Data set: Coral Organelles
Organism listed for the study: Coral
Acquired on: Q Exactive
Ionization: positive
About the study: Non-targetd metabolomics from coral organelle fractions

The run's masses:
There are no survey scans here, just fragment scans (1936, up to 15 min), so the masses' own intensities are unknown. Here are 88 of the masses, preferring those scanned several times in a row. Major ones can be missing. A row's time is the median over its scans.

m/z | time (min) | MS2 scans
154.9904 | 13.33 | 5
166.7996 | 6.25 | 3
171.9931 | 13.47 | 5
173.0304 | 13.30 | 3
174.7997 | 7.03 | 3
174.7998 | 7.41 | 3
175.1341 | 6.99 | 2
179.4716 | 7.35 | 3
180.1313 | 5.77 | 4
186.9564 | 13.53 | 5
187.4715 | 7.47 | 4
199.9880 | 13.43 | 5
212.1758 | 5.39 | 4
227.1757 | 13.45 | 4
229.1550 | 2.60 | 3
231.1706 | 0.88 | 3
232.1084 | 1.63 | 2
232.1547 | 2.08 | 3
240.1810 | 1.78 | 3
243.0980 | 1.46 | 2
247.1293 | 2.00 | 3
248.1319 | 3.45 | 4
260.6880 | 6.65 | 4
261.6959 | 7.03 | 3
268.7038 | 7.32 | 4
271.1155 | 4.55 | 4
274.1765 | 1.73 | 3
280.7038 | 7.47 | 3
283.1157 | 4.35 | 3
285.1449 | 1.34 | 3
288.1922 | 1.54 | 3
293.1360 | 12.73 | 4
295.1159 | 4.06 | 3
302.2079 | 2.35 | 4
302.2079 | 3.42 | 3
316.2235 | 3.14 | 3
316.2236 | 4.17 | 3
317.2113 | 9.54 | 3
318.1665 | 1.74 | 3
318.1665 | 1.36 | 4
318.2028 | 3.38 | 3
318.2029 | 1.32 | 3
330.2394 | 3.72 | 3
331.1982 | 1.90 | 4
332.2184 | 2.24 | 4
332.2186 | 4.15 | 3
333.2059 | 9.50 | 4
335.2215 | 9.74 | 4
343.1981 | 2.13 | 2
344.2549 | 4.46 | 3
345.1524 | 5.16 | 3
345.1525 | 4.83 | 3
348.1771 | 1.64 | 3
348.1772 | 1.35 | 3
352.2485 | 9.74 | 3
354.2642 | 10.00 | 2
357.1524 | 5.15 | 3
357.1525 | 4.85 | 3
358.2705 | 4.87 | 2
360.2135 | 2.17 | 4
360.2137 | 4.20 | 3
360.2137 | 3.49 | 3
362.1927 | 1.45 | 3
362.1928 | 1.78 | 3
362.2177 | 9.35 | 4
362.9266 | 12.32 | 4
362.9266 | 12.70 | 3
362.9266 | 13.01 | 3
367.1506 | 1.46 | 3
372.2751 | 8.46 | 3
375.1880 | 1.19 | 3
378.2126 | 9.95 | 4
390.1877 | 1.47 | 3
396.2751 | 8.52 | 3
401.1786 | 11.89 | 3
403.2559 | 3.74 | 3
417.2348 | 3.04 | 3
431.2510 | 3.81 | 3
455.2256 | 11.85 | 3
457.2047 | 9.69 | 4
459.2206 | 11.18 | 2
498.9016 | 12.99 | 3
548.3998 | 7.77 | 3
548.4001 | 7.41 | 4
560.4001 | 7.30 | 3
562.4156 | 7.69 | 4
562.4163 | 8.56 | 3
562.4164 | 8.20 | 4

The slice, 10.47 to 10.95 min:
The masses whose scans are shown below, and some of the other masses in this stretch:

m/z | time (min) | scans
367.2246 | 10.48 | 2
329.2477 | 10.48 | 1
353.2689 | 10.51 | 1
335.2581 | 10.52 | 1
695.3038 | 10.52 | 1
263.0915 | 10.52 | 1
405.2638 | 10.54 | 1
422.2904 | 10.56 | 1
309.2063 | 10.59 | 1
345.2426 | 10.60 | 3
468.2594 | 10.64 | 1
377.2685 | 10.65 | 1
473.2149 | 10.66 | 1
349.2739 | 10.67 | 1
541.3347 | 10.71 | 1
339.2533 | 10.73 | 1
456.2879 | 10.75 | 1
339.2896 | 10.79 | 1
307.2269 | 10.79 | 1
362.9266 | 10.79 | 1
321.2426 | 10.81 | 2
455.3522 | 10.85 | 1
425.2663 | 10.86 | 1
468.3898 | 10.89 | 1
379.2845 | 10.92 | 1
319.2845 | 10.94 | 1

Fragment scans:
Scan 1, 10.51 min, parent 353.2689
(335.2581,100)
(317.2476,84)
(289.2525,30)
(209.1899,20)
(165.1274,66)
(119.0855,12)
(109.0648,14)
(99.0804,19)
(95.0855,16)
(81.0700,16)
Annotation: Level 3: related to FA 18:2;O, with +C3H4O (+56.0262 Da). That gives C21H36O4 ([M+H]+). The formula is firmer than the structure.
Peak formulas, by exact mass:
81.0700 C6H9+
95.0855 C7H11+
99.0804 C6H11O+
119.0855 C9H11+
165.1274 C11H17O+
289.2525 C20H33O+
317.2476 C21H33O2+
335.2581 C21H35O3+

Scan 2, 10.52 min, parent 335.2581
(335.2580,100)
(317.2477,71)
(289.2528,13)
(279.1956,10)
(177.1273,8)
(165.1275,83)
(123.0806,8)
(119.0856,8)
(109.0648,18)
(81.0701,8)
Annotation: Elutes with scan 1, and the two masses fit one molecule, C21H36O4, as [M+H]+ there and [M+H-H2O]+ here. So this ion is probably C21H35O3+.
Peak formulas, by exact mass:
81.0701 C6H9+
109.0648 C7H9O+
119.0856 C9H11+
123.0806 C8H11O+
165.1275 C11H17O+
177.1273 C12H17O+
279.1956 C17H27O3+
289.2528 C20H33O+
317.2477 C21H33O2+
335.2580 precursor

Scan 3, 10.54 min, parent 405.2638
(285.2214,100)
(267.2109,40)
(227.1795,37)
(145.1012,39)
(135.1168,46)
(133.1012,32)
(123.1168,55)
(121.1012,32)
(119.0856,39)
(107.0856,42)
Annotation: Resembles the [M+H]+ spectrum of 5-[5-(acetyloxymethyl)-1,2,4a-trimethyl-7-oxo-3,4,8,8a-tetrahydro-2H-naphthalen-1-yl]-3-methylpentanoic acid (CC(=O)OCC1=CC(=O)CC2C1(C)CCC(C)C2(C)CCC(C)CC(=O)O, m/z 379.2479); the precursor differs by +C2H2. So [M+H]+ of C24H36O5. Probably C2H2 more (two carbons and a double bond); the site is not known. The link is tentative.
Peak formulas, by exact mass:
107.0856 C8H11+
119.0856 C9H11+
121.1012 C9H13+
123.1168 C9H15+
133.1012 C10H13+
135.1168 C10H15+
145.1012 C11H13+
267.2109 C20H27+
285.2214 C20H29O+

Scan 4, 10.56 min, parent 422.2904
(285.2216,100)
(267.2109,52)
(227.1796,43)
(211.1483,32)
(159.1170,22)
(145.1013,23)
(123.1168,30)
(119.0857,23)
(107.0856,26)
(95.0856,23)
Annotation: Elutes with scan 3, and the two masses fit one molecule, C24H36O5, as [M+H]+ there and [M+NH4]+ here. So this ion is probably C24H40NO5+.
Peak formulas, by exact mass:
95.0856 C7H11+
107.0856 C8H11+
119.0857 C9H11+
123.1168 C9H15+
145.1013 C11H13+
159.1170 C12H15+
211.1483 C16H19+
227.1796 C17H23+
285.2216 C20H29O+

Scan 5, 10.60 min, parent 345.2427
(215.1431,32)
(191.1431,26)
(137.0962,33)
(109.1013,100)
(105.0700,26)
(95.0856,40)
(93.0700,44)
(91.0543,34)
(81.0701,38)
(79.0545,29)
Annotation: Ion formula C22H33O3+; adduct and structure open. (p = 1.00).
Peak formulas, by exact mass:
79.0545 C6H7+
81.0701 C6H9+
91.0543 C7H7+
93.0700 C7H9+
95.0856 C7H11+
105.0700 C8H9+
109.1013 C8H13+
137.0962 C9H13O+
191.1431 C13H19O+
215.1431 C15H19O+

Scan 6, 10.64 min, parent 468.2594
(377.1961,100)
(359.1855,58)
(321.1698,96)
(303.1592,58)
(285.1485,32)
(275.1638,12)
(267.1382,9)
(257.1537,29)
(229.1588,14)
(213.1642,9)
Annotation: Likely formula C24H34O8 ([M+NH4]+, ion C24H38NO8+). (p = 0.99). Likely class: Carboxylic acids and derivatives.
Peak formulas, by exact mass:
213.1642 C16H21+
229.1588 C16H21O+
257.1537 C17H21O2+
275.1638 C17H23O3+
303.1592 C18H23O4+
321.1698 C18H25O5+
359.1855 C21H27O5+
377.1961 C21H29O6+

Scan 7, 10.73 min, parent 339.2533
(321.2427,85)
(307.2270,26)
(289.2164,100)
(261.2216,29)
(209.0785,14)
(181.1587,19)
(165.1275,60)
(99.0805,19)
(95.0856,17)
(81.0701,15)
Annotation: Ion formula C20H35O4+; adduct and structure open. (p = 1.00).
Peak formulas, by exact mass:
81.0701 C6H9+
95.0856 C7H11+
99.0805 C6H11O+
165.1275 C11H17O+
181.1587 C12H21O+
261.2216 C18H29O+
289.2164 C19H29O2+
307.2270 C19H31O3+
321.2427 C20H33O3+

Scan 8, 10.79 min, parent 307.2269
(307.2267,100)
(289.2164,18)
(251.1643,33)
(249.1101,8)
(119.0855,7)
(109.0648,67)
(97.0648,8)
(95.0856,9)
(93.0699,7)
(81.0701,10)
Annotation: Ion formula C19H31O3+; adduct and structure open. (p = 1.00).
Peak formulas, by exact mass:
81.0701 C6H9+
93.0699 C7H9+
95.0856 C7H11+
97.0648 C6H9O+
109.0648 C7H9O+
119.0855 C9H11+
251.1643 C15H23O3+
289.2164 C19H29O2+
307.2267 precursor

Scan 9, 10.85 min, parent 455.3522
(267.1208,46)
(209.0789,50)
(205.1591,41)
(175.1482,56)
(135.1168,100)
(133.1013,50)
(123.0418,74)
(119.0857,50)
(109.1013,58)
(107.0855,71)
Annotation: Ion formula C30H47O3+; adduct and structure open. (p = 0.99). Likely class: Prenol lipids.
Peak formulas, by exact mass:
107.0855 C8H11+
109.1013 C8H13+
119.0857 C9H11+
133.1013 C10H13+
135.1168 C10H15+
175.1482 C13H19+
205.1591 C14H21O+

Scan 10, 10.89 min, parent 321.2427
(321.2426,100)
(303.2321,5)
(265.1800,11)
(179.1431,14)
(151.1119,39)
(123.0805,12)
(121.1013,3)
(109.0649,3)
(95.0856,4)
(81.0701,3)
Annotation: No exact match. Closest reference: FA 18:3 ([M+H]+ 279.2319), shifted by +42.0106 (+C2H2O). Likely C20H32O3, observed as [M+H]+. The scaffold is a hypothesis.
Peak formulas, by exact mass:
81.0701 C6H9+
95.0856 C7H11+
109.0649 C7H9O+
121.1013 C9H13+
123.0805 C8H11O+
151.1119 C10H15O+
179.1431 C12H19O+
265.1800 C16H25O3+
303.2321 C20H31O2+
321.2426 precursor

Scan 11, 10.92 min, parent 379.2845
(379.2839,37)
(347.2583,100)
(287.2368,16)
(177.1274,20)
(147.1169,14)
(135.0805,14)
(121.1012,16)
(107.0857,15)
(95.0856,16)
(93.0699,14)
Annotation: Ion formula C23H39O4+; adduct and structure open. (p = 0.99).
Peak formulas, by exact mass:
93.0699 C7H9+
95.0856 C7H11+
107.0857 C8H11+
121.1012 C9H13+
135.0805 C9H11O+
147.1169 C11H15+
177.1274 C12H17O+
287.2368 C20H31O+
347.2583 C22H35O3+
379.2839 precursor

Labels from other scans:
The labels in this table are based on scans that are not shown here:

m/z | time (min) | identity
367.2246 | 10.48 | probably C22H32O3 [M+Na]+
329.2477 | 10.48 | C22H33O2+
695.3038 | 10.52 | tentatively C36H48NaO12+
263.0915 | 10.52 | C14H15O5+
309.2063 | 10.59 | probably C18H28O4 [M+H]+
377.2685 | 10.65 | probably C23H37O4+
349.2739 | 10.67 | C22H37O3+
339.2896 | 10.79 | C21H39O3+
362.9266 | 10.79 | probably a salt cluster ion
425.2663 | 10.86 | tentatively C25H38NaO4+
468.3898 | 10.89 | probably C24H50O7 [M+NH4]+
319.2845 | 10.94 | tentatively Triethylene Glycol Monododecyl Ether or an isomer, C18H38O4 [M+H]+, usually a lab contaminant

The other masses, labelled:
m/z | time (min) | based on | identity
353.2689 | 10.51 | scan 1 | probably C21H36O4 [M+H]+
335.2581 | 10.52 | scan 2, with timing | probably [M+H-H2O]+ of the molecule that gives 353.2689 (C21H36O4)
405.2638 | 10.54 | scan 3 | probably C24H36O5 [M+H]+
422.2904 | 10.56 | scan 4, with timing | probably [M+NH4]+ of the molecule that gives 405.2638 (C24H36O5)
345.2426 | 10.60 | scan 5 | C22H33O3+
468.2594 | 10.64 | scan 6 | probably C24H34O8 [M+NH4]+
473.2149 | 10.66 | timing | probably [M+Na]+ of the molecule that gives 468.2594 (C24H34O8)
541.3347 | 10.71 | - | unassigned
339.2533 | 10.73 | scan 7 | C20H35O4+
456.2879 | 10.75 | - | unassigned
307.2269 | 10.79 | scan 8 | C19H31O3+
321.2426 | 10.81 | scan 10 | probably C20H32O3 [M+H]+
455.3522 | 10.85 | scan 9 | C30H47O3+
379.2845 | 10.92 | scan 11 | C23H39O4+

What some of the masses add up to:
- At 10.51 min, 2 masses probably come from one molecule, C21H36O4: 353.2689 [M+H]+ and 335.2581 [M+H-H2O]+.
- At 10.54 min, 2 masses probably come from one molecule, C24H36O5: 405.2638 [M+H]+ and 422.2904 [M+NH4]+.
- At 10.64 min, 2 masses probably come from one molecule, C24H34O8: 468.2594 [M+NH4]+ and 473.2149 [M+Na]+.